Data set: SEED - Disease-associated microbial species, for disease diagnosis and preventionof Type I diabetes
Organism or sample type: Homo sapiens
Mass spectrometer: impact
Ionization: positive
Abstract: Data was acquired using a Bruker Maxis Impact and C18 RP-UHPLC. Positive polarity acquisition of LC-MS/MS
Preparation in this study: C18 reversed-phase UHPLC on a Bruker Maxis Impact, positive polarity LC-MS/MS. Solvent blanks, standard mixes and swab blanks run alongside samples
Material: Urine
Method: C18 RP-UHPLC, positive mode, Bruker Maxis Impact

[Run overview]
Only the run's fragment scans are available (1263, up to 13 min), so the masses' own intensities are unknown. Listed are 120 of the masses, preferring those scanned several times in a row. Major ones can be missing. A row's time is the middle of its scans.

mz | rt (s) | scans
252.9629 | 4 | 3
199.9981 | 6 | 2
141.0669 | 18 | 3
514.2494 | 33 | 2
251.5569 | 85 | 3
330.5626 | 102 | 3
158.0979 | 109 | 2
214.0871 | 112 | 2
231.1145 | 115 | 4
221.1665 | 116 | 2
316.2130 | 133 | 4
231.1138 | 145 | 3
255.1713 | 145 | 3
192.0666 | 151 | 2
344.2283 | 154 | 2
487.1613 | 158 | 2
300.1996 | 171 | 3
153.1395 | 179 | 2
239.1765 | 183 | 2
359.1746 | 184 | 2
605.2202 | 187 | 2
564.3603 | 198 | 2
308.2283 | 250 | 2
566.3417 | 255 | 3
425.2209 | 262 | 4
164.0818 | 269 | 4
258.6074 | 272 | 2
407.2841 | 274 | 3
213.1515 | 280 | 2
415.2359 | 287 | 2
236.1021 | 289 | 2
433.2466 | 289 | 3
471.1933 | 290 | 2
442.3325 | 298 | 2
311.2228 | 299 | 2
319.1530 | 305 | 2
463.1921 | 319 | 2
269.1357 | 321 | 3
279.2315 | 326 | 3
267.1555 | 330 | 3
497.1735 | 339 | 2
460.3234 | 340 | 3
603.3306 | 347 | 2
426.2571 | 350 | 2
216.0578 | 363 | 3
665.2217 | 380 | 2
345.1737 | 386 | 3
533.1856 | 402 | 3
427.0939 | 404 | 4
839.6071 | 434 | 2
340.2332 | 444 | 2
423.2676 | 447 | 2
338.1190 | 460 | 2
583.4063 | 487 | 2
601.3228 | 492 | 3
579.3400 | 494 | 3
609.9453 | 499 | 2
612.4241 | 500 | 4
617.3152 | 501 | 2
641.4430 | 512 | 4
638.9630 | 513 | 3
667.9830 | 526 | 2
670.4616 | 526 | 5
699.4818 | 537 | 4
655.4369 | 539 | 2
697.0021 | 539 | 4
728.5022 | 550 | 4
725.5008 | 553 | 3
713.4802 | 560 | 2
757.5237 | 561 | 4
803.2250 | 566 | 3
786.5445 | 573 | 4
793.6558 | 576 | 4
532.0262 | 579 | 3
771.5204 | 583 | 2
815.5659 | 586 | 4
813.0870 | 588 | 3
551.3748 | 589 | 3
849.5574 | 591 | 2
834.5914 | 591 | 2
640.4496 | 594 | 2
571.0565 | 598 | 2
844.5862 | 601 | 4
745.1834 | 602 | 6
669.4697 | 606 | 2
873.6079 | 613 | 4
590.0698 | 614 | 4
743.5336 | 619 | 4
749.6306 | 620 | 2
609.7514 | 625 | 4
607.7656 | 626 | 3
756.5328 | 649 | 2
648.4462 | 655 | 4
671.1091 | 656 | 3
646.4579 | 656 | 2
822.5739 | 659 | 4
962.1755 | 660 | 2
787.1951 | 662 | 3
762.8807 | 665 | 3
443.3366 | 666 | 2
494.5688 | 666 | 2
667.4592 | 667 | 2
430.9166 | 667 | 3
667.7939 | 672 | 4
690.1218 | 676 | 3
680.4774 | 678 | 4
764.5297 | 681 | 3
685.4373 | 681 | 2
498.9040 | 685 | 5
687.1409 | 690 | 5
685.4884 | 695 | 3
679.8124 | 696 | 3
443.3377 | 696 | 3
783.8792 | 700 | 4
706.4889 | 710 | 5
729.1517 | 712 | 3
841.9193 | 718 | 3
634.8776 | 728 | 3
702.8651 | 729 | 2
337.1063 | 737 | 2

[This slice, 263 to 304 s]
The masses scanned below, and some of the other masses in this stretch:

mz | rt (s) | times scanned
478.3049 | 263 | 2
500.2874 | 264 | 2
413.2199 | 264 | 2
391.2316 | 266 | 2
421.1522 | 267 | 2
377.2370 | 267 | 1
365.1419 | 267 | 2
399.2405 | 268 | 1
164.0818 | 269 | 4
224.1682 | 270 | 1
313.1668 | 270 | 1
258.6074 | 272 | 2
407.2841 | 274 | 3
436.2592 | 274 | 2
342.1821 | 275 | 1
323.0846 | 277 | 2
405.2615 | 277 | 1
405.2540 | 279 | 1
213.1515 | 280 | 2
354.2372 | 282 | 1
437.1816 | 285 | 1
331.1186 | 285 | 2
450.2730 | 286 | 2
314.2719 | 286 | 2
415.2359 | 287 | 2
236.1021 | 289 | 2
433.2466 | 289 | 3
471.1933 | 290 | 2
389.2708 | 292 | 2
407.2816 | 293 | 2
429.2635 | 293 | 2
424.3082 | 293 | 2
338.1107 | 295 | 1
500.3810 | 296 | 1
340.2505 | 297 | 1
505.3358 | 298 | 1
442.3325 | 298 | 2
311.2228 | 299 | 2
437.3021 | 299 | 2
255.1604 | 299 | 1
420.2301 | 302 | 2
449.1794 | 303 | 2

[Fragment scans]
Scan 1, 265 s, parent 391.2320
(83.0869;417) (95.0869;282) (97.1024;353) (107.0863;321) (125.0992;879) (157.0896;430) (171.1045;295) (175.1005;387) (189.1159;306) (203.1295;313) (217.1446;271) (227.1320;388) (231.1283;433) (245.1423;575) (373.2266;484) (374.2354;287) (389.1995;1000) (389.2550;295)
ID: Best ion formula, uncertain: C19H35O8+. A better scan would help confirm this.

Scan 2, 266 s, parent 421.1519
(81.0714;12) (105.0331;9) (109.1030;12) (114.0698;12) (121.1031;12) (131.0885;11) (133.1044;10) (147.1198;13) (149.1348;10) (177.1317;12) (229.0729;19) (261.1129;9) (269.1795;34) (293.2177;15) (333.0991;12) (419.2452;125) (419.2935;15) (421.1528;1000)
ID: Fragments with one fitting formula: 149.1348 C11H17+, 121.1031 C9H13+, 109.1030 C8H13+, 81.0714 C6H9+. No confident formula. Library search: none.

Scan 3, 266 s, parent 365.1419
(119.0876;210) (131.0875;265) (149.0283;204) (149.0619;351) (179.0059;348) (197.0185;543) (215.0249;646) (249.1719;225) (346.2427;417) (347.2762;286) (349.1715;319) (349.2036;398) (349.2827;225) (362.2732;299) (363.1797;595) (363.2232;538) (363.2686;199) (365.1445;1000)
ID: No confident formula. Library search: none.

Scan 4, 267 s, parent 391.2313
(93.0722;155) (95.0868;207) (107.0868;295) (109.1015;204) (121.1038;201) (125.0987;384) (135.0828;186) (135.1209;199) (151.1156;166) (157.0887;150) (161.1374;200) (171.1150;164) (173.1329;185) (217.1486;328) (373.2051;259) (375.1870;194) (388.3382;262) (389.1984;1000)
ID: Best ion formula, uncertain: C19H35O8+. A better scan would help confirm this.

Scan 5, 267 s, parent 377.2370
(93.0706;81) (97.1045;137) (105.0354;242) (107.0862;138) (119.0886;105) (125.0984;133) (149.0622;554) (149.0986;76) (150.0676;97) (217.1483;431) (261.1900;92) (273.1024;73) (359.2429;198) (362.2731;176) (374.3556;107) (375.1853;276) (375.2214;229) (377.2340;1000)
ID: No confident formula. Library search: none.

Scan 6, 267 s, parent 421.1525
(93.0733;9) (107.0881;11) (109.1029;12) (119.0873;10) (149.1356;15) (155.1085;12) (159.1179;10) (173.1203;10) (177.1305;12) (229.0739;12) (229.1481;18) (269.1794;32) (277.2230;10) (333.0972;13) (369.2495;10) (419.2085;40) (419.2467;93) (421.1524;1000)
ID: Fragments with one fitting formula: 109.1029 C8H13+, 107.0881 C8H11+. No confident formula. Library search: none.

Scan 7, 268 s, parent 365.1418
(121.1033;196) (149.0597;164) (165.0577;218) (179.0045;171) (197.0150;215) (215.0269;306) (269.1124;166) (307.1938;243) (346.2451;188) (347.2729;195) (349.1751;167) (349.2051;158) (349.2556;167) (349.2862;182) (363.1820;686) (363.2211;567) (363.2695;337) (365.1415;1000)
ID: Best ion formula, uncertain: C20H22NaO5+. Another ion of the same compound would help confirm this.

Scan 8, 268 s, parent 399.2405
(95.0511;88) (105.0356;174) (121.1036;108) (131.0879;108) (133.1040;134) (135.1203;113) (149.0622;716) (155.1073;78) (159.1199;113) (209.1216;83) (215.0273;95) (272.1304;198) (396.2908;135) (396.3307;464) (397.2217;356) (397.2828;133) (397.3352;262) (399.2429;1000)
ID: Fragments with one fitting formula: 121.1036 C9H13+. No confident formula. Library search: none.

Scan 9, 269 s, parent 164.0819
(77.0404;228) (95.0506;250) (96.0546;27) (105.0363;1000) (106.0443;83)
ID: Best ion formula, uncertain: C8H10N3O+. Some main peaks are unassigned, so the spectrum may be mixed.

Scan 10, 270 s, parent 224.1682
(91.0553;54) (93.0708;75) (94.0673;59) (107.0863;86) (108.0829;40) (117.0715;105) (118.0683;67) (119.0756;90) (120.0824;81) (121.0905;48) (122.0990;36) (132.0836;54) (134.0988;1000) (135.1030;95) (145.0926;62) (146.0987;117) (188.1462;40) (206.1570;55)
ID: Best ion formula, uncertain: C13H22NO2+. A better scan would help confirm this.
Assigned peaks:
  206.1570 C13H20NO+ (H2O lost)
  188.1462 C13H18N+ (2 H2O lost)
  146.0987 C10H12N+
  134.0988 C9H12N+ (C4H10O2 lost)
  120.0824 C8H10N+
  117.0715 C9H9+
  107.0863 C8H11+
  94.0673 C6H8N+
  93.0708 C7H9+
  91.0553 C7H7+

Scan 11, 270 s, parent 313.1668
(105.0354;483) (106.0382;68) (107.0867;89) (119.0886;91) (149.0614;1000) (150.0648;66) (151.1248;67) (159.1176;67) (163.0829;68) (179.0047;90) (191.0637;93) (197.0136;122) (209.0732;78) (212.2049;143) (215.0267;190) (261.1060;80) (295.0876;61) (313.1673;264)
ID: Fragments with one fitting formula: 151.1248 C9H15N2+, 107.0867 C8H11+. No confident formula. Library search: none.

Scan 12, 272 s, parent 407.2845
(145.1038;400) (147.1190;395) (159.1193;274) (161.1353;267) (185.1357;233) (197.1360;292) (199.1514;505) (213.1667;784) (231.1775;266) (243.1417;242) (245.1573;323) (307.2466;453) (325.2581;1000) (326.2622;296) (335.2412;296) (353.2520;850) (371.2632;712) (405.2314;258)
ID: [M+H]+ of C24H38O5; best candidate, uncertain: 3-alpha-7-beta-12-keto, CC(CCC(=O)O)C1CCC2C3C(O)CC4CC(O)CCC4(C)C3CC(=O)C12C. A better scan would help confirm this.
Candidates for C24H38O5 [M+H]+, with the chance of each:
  3-alpha-7-beta-12-keto, CC(CCC(=O)O)C1CCC2C3C(O)CC4CC(O)CCC4(C)C3CC(=O)C12C 0.69
  CC(CCC(=O)O)C1CC(=O)C2C3CCC4CC(O)CCC4(C)C3CC(O)C12C 0.03
  none of these 0.28
Assigned peaks:
  371.2632 C24H35O3+ (2 H2O lost)
  353.2520 C24H33O2+ (3 H2O lost)
  335.2412 C24H31O+
  325.2581 C23H33O+
  245.1573 C16H21O2+
  231.1775 C16H23O+
  213.1667 C16H21+
  199.1514 C15H19+
  197.1360 C15H17+
  185.1357 C14H17+
  161.1353 C12H17+
  159.1193 C12H15+
  147.1190 C11H15+
  145.1038 C11H13+

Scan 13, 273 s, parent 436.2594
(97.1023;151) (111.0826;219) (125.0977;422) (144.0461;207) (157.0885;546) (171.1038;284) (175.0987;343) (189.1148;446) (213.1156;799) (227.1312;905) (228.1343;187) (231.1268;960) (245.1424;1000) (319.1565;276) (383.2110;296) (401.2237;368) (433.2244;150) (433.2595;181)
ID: The ion is C20H38NO9+. Class: Glycerolipids.
Assigned peaks:
  401.2237 C20H33O8+ (H2O + NH3 lost)
  383.2110 C20H31O7+ (2 H2O + NH3 lost)
  319.1565 C18H23O5+
  245.1424 C12H21O5+
  227.1312 C12H19O4+
  189.1148 C9H17O4+
  175.0987 C8H15O4+
  171.1038 C9H15O3+
  157.0885 C8H13O3+
  125.0977 C8H13O+
  111.0826 C7H11O+
  97.1023 C7H13+

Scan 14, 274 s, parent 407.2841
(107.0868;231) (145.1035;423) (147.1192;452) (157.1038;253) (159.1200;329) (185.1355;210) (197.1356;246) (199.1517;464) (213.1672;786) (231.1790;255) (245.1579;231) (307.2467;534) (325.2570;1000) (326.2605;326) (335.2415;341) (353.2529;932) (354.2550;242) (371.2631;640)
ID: [M+H]+ of C24H38O5; best candidate, uncertain: 3-alpha-7-beta-12-keto, CC(CCC(=O)O)C1CCC2C3C(O)CC4CC(O)CCC4(C)C3CC(=O)C12C. A better scan would help confirm this.
Candidates for C24H38O5 [M+H]+, with the chance of each:
  3-alpha-7-beta-12-keto, CC(CCC(=O)O)C1CCC2C3C(O)CC4CC(O)CCC4(C)C3CC(=O)C12C 0.66
  CC(CCC(=O)O)C1CC(=O)C2C3CCC4CC(O)CCC4(C)C3CC(O)C12C 0.03
  none of these 0.31
Assigned peaks:
  371.2631 C24H35O3+ (2 H2O lost)
  353.2529 C24H33O2+ (3 H2O lost)
  335.2415 C24H31O+
  325.2570 C23H33O+
  245.1579 C16H21O2+
  213.1672 C16H21+
  199.1517 C15H19+
  197.1356 C15H17+
  185.1355 C14H17+
  157.1038 C12H13+
  147.1192 C11H15+
  145.1035 C11H13+
  107.0868 C8H11+

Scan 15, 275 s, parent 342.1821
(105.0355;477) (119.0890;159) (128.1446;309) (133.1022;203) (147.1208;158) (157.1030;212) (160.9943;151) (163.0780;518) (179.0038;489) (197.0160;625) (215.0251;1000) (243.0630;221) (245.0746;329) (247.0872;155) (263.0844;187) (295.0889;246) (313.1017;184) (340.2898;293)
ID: Fragments with one fitting formula: 128.1446 C8H18N+. No confident formula. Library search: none.

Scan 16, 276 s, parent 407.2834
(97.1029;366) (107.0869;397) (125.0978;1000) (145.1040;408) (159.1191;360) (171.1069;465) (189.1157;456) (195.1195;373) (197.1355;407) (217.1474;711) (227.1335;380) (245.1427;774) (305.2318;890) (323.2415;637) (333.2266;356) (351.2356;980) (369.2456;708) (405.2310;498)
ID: Best ion formula, uncertain: C24H39O5+.
Candidates for C24H38O5 [M+H]+, with the chance of each:
  3-alpha-7-beta-12-keto, CC(CCC(=O)O)C1CCC2C3C(O)CC4CC(O)CCC4(C)C3CC(=O)C12C 0.18
  none of these 0.82
Assigned peaks:
  323.2415 C23H31O+
  245.1427 C12H21O5+
  217.1474 C11H21O4+
  197.1355 C15H17+
  195.1195 C15H15+
  159.1191 C12H15+
  145.1040 C11H13+
  125.0978 C8H13O+
  107.0869 C8H11+
  97.1029 C7H13+

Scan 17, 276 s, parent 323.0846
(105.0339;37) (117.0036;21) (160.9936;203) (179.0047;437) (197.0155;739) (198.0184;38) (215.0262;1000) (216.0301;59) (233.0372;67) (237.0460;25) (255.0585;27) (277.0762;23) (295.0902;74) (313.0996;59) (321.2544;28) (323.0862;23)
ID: Formula candidates: C9H15N4O9+, score 0.15; C13H15N4O4S+, score 0.10. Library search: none.

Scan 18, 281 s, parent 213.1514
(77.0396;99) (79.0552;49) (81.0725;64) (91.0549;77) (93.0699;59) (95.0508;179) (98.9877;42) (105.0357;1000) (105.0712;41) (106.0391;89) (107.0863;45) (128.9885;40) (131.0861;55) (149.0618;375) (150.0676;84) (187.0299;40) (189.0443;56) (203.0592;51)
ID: The ion is C12H21O3+.
Assigned peaks:
  131.0861 C10H11+
  107.0863 C8H11+
  105.0712 C8H9+
  105.0357 C7H5O+
  95.0508 C6H7O+
  93.0699 C7H9+
  91.0549 C7H7+
  79.0552 C6H7+
  77.0396 C6H5+

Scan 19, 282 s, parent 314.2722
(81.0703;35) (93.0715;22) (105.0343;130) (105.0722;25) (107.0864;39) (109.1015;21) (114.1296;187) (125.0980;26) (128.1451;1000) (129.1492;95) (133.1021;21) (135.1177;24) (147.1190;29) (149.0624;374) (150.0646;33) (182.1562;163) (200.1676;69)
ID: Best ion formula, uncertain: C18H36NO3+.
Assigned peaks:
  200.1676 C11H22NO2+
  182.1562 C11H20NO+
  128.1451 C8H18N+
  114.1296 C7H16N+
  105.0343 C7H5O+

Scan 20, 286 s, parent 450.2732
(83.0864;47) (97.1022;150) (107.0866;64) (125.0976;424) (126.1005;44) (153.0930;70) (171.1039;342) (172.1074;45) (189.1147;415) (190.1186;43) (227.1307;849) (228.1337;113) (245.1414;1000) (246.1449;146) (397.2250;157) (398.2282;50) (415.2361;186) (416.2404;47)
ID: Best ion formula, uncertain: C21H40NO9+.
Assigned peaks:
  415.2361 C21H35O8+ (H2O + NH3 lost)
  397.2250 C21H33O7+ (2 H2O + NH3 lost)
  245.1414 C12H21O5+
  227.1307 C12H19O4+
  189.1147 C9H17O4+
  171.1039 C9H15O3+
  153.0930 C9H13O2+
  125.0976 C8H13O+
  107.0866 C8H11+
  97.1022 C7H13+
  83.0864 C6H11+

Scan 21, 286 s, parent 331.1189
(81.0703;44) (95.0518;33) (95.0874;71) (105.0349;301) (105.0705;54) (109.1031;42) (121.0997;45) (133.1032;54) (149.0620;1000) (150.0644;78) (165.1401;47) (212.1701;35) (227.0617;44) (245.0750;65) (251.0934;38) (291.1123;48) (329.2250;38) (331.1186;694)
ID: Best ion formula, uncertain: C18H19O6+. A better scan would help confirm this.
Assigned peaks:
  331.1186 precursor
  149.0620 C9H9O2+
  133.1032 C10H13+
  109.1031 C8H13+
  105.0705 C8H9+
  105.0349 C7H5O+
  95.0874 C7H11+
  81.0703 C6H9+

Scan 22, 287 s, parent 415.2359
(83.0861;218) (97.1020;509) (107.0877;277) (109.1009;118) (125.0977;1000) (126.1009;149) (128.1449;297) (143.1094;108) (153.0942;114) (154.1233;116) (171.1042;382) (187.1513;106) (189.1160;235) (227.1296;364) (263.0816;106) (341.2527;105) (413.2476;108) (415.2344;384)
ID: The ion is C21H35O8+. A better scan would help confirm this.
Assigned peaks:
  415.2344 precursor
  227.1296 C12H19O4+
  187.1513 C14H19+
  171.1042 C9H15O3+
  143.1094 C8H15O2+
  125.0977 C8H13O+
  109.1009 C8H13+
  107.0877 C8H11+
  97.1020 C7H13+
  83.0861 C6H11+

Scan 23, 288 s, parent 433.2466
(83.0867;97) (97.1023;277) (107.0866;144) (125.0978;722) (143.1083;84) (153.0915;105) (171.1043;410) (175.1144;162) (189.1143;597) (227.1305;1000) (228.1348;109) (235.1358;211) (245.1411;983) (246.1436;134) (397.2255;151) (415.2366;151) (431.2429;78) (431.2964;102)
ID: Likely magnesium adduct ion: MgC18H39N3O5S+.

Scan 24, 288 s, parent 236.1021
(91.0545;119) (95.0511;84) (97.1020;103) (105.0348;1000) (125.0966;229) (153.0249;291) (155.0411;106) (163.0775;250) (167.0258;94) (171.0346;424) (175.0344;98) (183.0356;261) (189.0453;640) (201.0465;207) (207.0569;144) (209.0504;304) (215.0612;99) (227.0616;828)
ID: Fragments with one fitting formula: 97.1020 C7H13+. No confident formula. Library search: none.

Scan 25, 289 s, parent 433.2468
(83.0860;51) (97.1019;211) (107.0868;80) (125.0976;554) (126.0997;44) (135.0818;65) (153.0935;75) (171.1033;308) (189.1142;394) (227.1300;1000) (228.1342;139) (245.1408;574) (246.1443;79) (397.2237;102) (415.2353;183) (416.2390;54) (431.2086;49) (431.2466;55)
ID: Likely magnesium adduct ion: MgC18H39N3O5S+.

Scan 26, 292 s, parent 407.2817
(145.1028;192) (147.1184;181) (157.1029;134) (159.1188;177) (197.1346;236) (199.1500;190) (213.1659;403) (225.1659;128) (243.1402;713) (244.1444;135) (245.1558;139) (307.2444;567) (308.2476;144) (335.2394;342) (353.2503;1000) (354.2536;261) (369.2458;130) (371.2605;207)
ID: [M+H]+, C24H38O5, CC(CCC(=O)O)C1CCC2C3C(O)CC4CC(O)CCC4(C)C3CC(=O)C12C, 3-alpha-7-beta-12-keto [level 2] No standard was run, so an isomer is possible. (Lipids and lipid-like molecules > Steroids and steroid derivatives).
Assigned peaks:
  371.2605 C24H35O3+ (2 H2O lost)
  353.2503 C24H33O2+ (3 H2O lost)
  335.2394 C24H31O+
  307.2444 C23H31+
  245.1558 C16H21O2+
  213.1659 C16H21+
  199.1500 C15H19+
  197.1346 C15H17+
  159.1188 C12H15+
  157.1029 C12H13+
  147.1184 C11H15+
  145.1028 C11H13+

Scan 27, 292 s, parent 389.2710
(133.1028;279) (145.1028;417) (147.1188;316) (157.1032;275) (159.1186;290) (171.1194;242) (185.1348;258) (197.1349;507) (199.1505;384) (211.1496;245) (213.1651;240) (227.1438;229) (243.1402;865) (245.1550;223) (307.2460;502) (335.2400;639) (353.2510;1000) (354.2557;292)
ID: Elutes with scan 26, and together they fit one molecule, C24H38O5, as [M+H]+ there and [M+H-H2O]+ here. That would make the ion C24H37O4+.
Assigned peaks:
  353.2510 C24H33O2+ (2 H2O lost)
  335.2400 C24H31O+ (3 H2O lost)
  307.2460 C23H31+
  245.1550 C16H21O2+
  243.1402 C16H19O2+
  227.1438 C16H19O+
  213.1651 C16H21+
  211.1496 C16H19+
  199.1505 C15H19+
  197.1349 C15H17+
  185.1348 C14H17+
  171.1194 C13H15+
  159.1186 C12H15+
  157.1032 C12H13+
  147.1188 C11H15+
  145.1028 C11H13+
  133.1028 C10H13+

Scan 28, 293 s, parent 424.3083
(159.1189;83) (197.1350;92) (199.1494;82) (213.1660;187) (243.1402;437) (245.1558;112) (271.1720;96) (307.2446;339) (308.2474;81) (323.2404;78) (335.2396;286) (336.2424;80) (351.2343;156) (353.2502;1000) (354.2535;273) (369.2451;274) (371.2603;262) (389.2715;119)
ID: Appears at about the same time as scan 26, and together they fit one molecule, C24H38O5, as [M+H]+ there and [M+NH4]+ here. Likely 3-alpha-7-beta-12-keto, CC(CCC(=O)O)C1CCC2C3C(O)CC4CC(O)CCC4(C)C3CC(=O)C12C (C24H38O5, [M+NH4]+). Class: Steroids and steroid derivatives.
Candidates for C24H38O5 [M+NH4]+, with the chance of each:
  3-alpha-7-beta-12-keto, CC(CCC(=O)O)C1CCC2C3C(O)CC4CC(O)CCC4(C)C3CC(=O)C12C 0.78
  none of these 0.22
Assigned peaks:
  389.2715 C24H37O4+ (H2O + NH3 lost)
  371.2603 C24H35O3+ (2 H2O + NH3 lost)
  353.2502 C24H33O2+
  335.2396 C24H31O+
  323.2404 C23H31O+
  307.2446 C23H31+
  213.1660 C16H21+
  199.1494 C15H19+
  197.1350 C15H17+
  159.1189 C12H15+

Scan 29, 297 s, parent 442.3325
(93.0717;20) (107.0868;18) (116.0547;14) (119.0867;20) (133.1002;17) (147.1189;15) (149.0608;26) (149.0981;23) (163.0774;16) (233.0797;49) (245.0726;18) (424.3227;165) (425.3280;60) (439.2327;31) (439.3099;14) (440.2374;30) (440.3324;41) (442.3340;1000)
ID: Best ion formula, uncertain: C28H44NO3+.
Assigned peaks:
  442.3340 precursor
  424.3227 C28H42NO2+ (H2O lost)
  163.0774 C10H11O2+
  149.0981 C10H13O+
  149.0608 C9H9O2+
  147.1189 C11H15+
  133.1002 C10H13+
  119.0867 C9H11+
  107.0868 C8H11+
  93.0717 C7H9+

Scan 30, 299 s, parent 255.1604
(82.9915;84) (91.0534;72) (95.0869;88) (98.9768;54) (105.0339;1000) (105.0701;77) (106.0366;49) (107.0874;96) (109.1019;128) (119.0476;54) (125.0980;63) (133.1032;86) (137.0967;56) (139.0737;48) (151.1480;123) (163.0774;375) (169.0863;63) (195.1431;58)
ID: Precursor loses C6H10O4 to 109.1019. Formula candidates: C14H23O4+, score 0.54. If right, neutral C14H22O4, [M+H]+. If C14H23O4+: fragment formulas: 169.0863 C9H13O3+, 151.1480 C11H19+, 137.0967 C9H13O+, 133.1032 C10H13+, 125.0980 C8H13O+, 109.1019 C8H13+, 107.0874 C8H11+, 105.0701 C8H9+, 105.0339 C7H5O+, 95.0869 C7H11+, 91.0534 C7H7+. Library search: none.

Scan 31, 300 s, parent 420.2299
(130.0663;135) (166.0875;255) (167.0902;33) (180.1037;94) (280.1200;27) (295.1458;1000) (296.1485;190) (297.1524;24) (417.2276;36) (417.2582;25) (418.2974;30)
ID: Best ion formula, uncertain: C25H30N3O3+.
Assigned peaks:
  295.1458 C18H19N2O2+
  180.1037 C10H14NO2+
  166.0875 C9H12NO2+
  130.0663 C9H8N+

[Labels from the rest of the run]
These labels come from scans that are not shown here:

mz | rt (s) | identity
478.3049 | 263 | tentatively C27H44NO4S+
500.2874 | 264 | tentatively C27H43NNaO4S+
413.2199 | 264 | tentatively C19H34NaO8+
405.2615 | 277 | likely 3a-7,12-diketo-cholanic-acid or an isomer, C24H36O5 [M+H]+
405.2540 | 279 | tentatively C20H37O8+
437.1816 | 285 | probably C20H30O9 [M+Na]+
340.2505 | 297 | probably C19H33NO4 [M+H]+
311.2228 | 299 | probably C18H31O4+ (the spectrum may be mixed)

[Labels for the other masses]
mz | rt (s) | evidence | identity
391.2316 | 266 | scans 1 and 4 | tentatively C19H35O8+
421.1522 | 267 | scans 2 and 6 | unknown
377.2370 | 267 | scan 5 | unknown
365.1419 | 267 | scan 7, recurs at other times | tentatively C20H22NaO5+ (perhaps background, or a peak's tail)
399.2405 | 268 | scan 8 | unknown
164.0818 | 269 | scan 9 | tentatively C8H10N3O+ (the spectrum may be mixed)
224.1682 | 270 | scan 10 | tentatively C13H22NO2+
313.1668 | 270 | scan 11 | unknown
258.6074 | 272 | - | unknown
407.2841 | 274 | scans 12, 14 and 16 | tentatively 3-alpha-7-beta-12-keto, C24H38O5 [M+H]+
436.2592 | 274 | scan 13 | C20H38NO9+
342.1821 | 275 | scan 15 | unknown
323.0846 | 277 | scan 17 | unknown
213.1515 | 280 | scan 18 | C12H21O3+
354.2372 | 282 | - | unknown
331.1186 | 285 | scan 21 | tentatively C18H19O6+
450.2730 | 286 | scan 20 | tentatively C21H40NO9+
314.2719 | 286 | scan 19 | tentatively C18H36NO3+
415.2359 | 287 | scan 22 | probably C21H35O8+
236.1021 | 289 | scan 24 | unknown
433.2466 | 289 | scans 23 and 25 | probably a magnesium adduct ion
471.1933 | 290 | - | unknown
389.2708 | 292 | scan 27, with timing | probably [M+H-H2O]+ of the molecule that gives 407.2816 (putatively 3-alpha-7-beta-12-keto)
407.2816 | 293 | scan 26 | putatively 3-alpha-7-beta-12-keto, C24H38O5 [M+H]+
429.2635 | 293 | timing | probably [M+Na]+ of the molecule that gives 407.2816 (putatively 3-alpha-7-beta-12-keto)
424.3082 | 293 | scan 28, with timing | probably [M+NH4]+ of the molecule that gives 407.2816 (putatively 3-alpha-7-beta-12-keto)
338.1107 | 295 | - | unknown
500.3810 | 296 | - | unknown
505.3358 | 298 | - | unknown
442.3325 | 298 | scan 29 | tentatively C28H44NO3+
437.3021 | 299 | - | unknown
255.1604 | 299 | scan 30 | unknown
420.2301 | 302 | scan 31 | tentatively C25H30N3O3+
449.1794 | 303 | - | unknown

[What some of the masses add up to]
- At 293 s, 4 masses probably come from one molecule, putatively 3-alpha-7-beta-12-keto (C24H38O5): 407.2816 [M+H]+, 429.2635 [M+Na]+, 424.3082 [M+NH4]+ and 389.2708 [M+H-H2O]+.